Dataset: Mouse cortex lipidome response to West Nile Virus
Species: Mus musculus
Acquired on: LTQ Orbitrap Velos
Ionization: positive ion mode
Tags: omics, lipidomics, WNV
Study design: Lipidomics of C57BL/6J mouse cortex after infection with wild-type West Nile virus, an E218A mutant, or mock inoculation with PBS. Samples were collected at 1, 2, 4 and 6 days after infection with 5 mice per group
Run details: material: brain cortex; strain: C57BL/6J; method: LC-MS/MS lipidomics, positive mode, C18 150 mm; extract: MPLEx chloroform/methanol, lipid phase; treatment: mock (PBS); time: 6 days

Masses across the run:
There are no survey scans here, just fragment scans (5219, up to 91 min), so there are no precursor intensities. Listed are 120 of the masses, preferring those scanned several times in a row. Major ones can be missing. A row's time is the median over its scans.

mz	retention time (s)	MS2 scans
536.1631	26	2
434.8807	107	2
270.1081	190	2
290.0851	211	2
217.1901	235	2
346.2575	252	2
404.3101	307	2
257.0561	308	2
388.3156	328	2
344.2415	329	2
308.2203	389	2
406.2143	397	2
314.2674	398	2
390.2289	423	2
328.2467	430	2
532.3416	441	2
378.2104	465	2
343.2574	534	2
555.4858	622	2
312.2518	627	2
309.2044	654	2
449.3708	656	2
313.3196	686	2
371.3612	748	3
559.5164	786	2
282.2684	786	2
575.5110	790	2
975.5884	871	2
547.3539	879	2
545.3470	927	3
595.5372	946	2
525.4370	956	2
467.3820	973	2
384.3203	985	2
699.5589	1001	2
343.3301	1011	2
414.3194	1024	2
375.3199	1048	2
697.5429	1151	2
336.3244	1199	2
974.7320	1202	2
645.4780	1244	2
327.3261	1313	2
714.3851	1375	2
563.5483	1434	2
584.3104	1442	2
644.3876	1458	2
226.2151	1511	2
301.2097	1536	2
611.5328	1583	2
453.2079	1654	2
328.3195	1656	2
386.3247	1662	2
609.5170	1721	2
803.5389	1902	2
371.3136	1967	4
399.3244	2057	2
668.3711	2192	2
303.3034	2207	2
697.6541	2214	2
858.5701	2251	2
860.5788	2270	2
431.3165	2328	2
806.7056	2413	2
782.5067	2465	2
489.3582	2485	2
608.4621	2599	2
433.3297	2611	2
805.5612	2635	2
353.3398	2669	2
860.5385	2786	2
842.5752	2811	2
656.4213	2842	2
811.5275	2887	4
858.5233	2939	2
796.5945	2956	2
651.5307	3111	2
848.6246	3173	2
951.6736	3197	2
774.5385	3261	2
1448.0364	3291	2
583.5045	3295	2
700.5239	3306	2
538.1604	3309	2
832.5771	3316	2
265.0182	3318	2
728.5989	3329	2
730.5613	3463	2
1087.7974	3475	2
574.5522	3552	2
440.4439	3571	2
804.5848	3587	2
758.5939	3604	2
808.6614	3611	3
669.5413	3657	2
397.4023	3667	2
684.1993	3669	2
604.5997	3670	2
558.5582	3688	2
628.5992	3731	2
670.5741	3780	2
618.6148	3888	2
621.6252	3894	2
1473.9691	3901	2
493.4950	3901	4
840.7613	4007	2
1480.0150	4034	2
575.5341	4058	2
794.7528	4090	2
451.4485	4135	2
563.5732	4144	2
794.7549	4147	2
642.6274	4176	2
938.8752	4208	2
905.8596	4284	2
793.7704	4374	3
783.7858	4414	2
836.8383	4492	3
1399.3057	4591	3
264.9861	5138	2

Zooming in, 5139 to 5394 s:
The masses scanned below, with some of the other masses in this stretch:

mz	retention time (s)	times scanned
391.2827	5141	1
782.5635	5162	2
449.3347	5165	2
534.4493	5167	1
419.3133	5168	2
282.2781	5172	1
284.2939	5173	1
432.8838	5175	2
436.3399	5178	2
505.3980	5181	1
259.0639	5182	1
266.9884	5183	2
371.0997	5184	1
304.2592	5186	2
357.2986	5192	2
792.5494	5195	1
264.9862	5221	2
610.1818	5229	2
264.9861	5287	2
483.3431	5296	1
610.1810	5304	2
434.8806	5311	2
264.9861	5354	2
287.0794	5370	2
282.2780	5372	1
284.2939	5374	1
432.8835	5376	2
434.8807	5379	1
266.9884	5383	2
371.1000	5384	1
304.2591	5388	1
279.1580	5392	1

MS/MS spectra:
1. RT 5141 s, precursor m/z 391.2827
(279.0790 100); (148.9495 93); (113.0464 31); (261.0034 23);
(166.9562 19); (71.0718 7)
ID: Tentative composition C24H39O4+. A better scan would help confirm this. Much of the strong signal is not assigned to this ion.

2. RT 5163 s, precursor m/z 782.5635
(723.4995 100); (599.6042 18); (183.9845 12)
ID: Tentative composition C42H82NNaO8P+.

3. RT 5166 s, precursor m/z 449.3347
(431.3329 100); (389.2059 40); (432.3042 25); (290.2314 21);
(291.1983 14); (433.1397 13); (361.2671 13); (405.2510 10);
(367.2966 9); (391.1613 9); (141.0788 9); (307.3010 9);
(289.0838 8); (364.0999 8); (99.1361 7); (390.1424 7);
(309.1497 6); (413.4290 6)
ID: Tentative composition C26H45N2O4+.

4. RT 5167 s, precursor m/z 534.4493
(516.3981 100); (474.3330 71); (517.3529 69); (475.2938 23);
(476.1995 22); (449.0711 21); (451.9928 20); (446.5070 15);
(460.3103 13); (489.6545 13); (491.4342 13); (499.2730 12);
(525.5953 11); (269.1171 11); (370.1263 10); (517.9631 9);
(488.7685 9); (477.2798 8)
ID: Tentative composition C33H60NO4+. Much of the strong signal is not assigned to this ion.

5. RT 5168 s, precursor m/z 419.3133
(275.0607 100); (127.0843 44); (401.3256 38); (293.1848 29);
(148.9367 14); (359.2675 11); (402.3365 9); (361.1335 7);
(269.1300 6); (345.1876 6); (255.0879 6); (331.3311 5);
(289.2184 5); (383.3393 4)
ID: Tentative composition C26H43O4+. A better scan would help confirm this. Much of the strong signal is not assigned to this ion.

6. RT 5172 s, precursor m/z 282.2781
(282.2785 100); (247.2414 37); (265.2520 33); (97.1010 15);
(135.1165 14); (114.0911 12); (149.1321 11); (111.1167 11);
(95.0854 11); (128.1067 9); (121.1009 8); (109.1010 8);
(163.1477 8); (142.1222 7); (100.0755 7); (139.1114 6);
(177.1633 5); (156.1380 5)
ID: A weak lead: FA 18:1 amide, C18H35NO, [M+H]+. Estimated probability 0.53.
Fragment ions: 95.0854 C7H11+; 97.1010 C7H13+; 100.0755 C5H10NO+; 109.1010 C8H13+; 111.1167 C8H15+; 114.0911 C6H12NO+; 121.1009 C9H13+; 128.1067 C7H14NO+; 135.1165 C10H15+; 139.1114 C9H15O+; 142.1222 C8H16NO+; 149.1321 C11H17+; 156.1380 C9H18NO+; 247.2414 C18H31+ (H2O + NH3 lost); 265.2520 C18H33O+ (NH3 lost); 282.2785 C18H36NO+ precursor

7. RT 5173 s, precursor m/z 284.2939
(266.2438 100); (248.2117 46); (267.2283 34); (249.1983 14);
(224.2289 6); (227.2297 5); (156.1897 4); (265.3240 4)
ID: Tentative composition C18H38NO+. A better scan would help confirm this.

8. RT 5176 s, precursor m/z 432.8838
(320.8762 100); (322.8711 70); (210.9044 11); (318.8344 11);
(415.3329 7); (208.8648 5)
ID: Likely inorganic or metal-containing ion. A better scan would help confirm this. Estimated probability 0.78.

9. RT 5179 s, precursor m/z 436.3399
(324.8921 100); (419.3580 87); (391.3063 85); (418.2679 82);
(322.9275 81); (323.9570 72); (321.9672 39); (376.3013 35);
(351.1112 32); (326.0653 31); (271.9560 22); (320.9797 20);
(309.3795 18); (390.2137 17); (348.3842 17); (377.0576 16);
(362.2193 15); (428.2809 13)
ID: Tentative composition C26H46NO4+. Much of the strong signal is not assigned to this ion.

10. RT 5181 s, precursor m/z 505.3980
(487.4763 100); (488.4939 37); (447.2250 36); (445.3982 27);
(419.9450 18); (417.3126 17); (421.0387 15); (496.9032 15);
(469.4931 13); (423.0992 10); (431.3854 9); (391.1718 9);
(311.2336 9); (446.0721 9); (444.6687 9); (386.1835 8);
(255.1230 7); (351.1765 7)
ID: Tentative composition C30H53N2O4+. A better scan would help confirm this. Much of the strong signal is not assigned to this ion.

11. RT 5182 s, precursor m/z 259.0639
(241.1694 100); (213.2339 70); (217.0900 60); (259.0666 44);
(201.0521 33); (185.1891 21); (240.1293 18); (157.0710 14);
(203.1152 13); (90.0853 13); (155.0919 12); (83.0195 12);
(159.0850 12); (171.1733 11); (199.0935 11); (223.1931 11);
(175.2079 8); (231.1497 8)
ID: No formula scored well. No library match.

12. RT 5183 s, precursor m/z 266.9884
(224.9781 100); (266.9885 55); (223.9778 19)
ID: Likely inorganic or metal-containing ion. Estimated probability 0.80.

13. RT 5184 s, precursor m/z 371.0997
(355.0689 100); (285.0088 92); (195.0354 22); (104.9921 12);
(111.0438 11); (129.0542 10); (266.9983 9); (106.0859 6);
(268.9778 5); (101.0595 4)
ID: By mass alone: 129.0542 C6H9O3+, 111.0438 C6H7O2+, 106.0859 C4H12NO2+. No formula scored well. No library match.

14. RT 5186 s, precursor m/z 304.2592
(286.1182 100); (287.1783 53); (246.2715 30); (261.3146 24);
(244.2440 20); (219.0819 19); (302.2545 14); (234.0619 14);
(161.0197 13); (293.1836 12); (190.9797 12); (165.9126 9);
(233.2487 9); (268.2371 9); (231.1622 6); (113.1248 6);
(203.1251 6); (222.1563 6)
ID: Ion formula C18H35NNaO+; adduct and structure open. Another ion of the same compound would help confirm this. Much of the strong signal is not assigned to this ion.

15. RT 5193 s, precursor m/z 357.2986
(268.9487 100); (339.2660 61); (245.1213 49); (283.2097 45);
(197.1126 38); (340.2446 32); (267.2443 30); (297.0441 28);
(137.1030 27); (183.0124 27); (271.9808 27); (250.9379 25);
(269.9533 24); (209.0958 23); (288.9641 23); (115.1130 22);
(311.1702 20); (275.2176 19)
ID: Tentative composition C21H41O4+. A better scan would help confirm this. Much of the strong signal is not assigned to this ion.

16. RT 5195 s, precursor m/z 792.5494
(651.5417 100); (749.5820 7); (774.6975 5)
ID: Tentative composition C45H79NO8P+.

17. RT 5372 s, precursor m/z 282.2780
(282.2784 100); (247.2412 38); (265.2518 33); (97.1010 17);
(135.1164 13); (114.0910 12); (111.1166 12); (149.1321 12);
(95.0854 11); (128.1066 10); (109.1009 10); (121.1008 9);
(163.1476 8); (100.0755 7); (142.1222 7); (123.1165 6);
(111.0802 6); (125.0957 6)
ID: A weak lead: FA 18:1 amide, C18H35NO, [M+H]+. Estimated probability 0.53.
Fragment ions: 95.0854 C7H11+; 97.1010 C7H13+; 100.0755 C5H10NO+; 109.1009 C8H13+; 111.0802 C7H11O+; 111.1166 C8H15+; 114.0910 C6H12NO+; 121.1008 C9H13+; 123.1165 C9H15+; 125.0957 C8H13O+; 128.1066 C7H14NO+; 135.1164 C10H15+; 142.1222 C8H16NO+; 149.1321 C11H17+; 247.2412 C18H31+ (H2O + NH3 lost); 265.2518 C18H33O+ (NH3 lost); 282.2784 C18H36NO+ precursor

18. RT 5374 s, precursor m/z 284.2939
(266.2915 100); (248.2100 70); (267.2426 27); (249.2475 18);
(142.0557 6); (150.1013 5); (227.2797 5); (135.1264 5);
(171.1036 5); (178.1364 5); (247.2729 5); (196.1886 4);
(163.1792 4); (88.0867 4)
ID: Tentative composition C18H38NO+.

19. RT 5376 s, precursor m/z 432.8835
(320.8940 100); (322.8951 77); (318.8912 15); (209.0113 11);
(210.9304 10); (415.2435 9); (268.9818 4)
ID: Likely inorganic or metal-containing ion. A better scan would help confirm this. Estimated probability 0.78.

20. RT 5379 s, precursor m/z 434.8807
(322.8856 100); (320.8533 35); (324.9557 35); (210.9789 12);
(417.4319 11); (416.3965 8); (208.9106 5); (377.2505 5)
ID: Likely inorganic or metal-containing ion. A better scan would help confirm this. Estimated probability 0.74.

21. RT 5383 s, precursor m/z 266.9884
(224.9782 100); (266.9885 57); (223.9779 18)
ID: Likely inorganic or metal-containing ion. Estimated probability 0.80.

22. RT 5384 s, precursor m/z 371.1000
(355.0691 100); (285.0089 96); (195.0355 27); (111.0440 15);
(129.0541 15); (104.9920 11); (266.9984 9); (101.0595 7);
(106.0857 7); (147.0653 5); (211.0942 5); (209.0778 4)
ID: Likely siloxane background ion. Estimated probability 0.95.

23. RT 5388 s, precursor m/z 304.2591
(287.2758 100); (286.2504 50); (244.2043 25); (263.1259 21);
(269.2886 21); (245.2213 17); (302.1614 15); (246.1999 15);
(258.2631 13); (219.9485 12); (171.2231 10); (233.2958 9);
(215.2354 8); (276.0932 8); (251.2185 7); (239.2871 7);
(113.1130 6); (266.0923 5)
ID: Ion formula C18H35NNaO+; adduct and structure open. Another ion of the same compound would help confirm this.

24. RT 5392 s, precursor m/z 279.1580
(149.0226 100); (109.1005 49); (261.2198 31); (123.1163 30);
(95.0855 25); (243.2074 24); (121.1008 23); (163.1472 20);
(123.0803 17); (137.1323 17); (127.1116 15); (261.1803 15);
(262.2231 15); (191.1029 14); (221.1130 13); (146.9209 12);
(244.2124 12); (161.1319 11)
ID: C16H23O4+; most likely C16H22O4 as [M+H]+. No structure assigned. Estimated probability 0.92.
Candidates for C16H22O4 [M+H]+, with the chance of each: 20% Dibutyl phthalate, CCCCOC(=O)c1ccccc1C(=O)OCCCC; 11% Diisobutyl phthalate, CC(C)COC(=O)c1ccccc1C(=O)OCC(C)C; 6% MEHP, CCCCC(CC)COC(=O)c1ccccc1C(=O)O; 4% Octyl hydrogen phthalate, CCCCCCCCOC(=O)c1ccccc1C(=O)O; 59% other
Fragment ions: 95.0855 C7H11+; 109.1005 C8H13+; 121.1008 C9H13+; 123.0803 C8H11O+; 123.1163 C9H15+; 127.1116 C8H15O+; 137.1323 C10H17+; 149.0226 C8H5O3+; 161.1319 C12H17+; 163.1472 C12H19+

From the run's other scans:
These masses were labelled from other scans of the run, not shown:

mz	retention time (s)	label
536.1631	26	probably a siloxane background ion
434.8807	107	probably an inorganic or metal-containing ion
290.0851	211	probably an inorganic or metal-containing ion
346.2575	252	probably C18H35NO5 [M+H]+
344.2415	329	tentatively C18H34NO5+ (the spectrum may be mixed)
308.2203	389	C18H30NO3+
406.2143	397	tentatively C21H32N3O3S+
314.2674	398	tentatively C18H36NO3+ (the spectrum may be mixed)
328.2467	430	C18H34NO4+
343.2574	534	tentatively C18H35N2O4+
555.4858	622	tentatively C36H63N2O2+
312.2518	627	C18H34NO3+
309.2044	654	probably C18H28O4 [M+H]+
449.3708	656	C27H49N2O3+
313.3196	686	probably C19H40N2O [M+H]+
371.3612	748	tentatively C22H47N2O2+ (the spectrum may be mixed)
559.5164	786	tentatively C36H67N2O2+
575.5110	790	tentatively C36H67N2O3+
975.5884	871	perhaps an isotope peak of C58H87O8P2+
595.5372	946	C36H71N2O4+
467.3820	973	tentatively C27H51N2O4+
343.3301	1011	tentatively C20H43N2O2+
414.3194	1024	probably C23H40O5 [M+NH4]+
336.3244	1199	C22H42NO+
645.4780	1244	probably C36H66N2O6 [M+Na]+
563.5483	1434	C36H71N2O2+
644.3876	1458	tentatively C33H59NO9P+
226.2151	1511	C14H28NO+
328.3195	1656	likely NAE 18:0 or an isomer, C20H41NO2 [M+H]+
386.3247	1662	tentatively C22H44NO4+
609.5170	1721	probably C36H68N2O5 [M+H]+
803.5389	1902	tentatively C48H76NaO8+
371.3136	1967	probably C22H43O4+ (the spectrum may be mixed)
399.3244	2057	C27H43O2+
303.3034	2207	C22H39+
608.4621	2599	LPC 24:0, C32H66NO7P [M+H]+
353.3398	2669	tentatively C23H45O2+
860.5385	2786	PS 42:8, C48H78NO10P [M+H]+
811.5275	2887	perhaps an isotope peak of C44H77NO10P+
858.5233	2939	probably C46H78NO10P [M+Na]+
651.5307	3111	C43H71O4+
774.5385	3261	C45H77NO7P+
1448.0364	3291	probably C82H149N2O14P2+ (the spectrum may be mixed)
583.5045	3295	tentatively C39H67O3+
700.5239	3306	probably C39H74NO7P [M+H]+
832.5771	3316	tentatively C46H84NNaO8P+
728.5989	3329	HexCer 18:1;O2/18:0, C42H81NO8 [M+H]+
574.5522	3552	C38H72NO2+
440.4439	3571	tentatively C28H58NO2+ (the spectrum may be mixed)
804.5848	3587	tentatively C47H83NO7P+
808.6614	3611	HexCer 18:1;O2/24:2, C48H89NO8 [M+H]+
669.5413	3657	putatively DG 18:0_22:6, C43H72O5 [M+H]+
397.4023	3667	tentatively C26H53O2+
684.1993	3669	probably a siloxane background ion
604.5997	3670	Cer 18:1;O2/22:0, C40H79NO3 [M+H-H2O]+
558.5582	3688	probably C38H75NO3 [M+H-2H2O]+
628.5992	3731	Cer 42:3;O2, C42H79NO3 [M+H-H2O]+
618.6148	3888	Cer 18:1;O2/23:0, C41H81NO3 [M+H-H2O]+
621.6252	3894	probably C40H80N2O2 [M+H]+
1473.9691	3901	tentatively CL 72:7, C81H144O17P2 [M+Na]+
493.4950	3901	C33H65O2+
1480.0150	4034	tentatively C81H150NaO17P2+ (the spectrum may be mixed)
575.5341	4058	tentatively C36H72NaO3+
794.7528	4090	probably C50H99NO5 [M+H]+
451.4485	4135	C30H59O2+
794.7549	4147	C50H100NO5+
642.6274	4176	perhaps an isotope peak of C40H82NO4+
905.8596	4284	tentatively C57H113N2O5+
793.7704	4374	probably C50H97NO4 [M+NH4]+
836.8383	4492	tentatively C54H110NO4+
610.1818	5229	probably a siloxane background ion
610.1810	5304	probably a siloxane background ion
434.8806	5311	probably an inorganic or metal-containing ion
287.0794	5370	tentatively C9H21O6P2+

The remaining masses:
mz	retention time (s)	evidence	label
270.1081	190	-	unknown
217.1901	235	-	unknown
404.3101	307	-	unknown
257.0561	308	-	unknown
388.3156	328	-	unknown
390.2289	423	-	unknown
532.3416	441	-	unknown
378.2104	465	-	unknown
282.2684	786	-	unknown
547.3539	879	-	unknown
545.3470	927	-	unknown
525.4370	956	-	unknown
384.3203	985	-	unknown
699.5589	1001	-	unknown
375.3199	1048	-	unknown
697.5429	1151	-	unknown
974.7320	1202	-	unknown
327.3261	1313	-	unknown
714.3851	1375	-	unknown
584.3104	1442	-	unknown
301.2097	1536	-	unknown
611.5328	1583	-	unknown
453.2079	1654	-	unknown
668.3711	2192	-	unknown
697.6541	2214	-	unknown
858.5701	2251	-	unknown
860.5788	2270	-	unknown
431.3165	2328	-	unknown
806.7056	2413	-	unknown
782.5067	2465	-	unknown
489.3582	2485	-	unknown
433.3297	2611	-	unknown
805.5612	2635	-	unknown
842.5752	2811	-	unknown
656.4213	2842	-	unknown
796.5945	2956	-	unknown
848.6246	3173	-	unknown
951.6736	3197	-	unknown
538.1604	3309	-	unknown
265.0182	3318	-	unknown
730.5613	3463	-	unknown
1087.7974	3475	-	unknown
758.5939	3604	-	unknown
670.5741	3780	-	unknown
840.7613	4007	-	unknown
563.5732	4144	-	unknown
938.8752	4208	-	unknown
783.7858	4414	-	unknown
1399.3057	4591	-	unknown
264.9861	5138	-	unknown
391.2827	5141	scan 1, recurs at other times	tentatively C24H39O4+ (the spectrum may be mixed) (perhaps background, or a peak's tail)
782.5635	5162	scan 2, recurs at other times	tentatively C42H82NNaO8P+ (perhaps background, or a peak's tail)
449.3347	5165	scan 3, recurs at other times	tentatively C26H45N2O4+ (perhaps background, or a peak's tail)
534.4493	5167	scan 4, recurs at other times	tentatively C33H60NO4+ (the spectrum may be mixed) (perhaps background, or a peak's tail)
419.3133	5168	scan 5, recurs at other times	tentatively C26H43O4+ (the spectrum may be mixed) (perhaps background, or a peak's tail)
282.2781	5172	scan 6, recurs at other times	tentatively FA 18:1 amide, C18H35NO [M+H]+, usually a lab contaminant (perhaps background, or a peak's tail)
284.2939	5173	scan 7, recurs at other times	tentatively C18H38NO+ (perhaps background, or a peak's tail)
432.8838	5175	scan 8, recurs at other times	probably an inorganic or metal-containing ion (perhaps background, or a peak's tail)
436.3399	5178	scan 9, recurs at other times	tentatively C26H46NO4+ (the spectrum may be mixed) (perhaps background, or a peak's tail)
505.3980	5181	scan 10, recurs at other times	tentatively C30H53N2O4+ (the spectrum may be mixed) (perhaps background, or a peak's tail)
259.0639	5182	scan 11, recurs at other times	unknown (perhaps background, or a peak's tail)
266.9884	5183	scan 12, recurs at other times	probably an inorganic or metal-containing ion (perhaps background, or a peak's tail)
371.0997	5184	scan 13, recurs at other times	unknown (perhaps background, or a peak's tail)
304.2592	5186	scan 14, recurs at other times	probably C18H35NNaO+ (the spectrum may be mixed) (perhaps background, or a peak's tail)
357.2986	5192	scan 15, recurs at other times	tentatively C21H41O4+ (the spectrum may be mixed) (perhaps background, or a peak's tail)
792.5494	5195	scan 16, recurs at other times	tentatively C45H79NO8P+ (perhaps background, or a peak's tail)
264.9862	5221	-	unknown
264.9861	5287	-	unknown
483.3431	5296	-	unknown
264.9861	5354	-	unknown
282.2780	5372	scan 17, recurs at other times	tentatively FA 18:1 amide, C18H35NO [M+H]+, usually a lab contaminant (perhaps background, or a peak's tail)
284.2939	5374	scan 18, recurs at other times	tentatively C18H38NO+ (perhaps background, or a peak's tail)
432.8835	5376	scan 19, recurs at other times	probably an inorganic or metal-containing ion (perhaps background, or a peak's tail)
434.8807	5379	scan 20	probably an inorganic or metal-containing ion
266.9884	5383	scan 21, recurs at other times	probably an inorganic or metal-containing ion (perhaps background, or a peak's tail)
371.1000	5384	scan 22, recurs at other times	probably a siloxane background ion (perhaps background, or a peak's tail)
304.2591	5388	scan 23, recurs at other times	probably C18H35NNaO+ (perhaps background, or a peak's tail)
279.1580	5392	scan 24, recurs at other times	probably C16H22O4 [M+H]+ (perhaps background, or a peak's tail)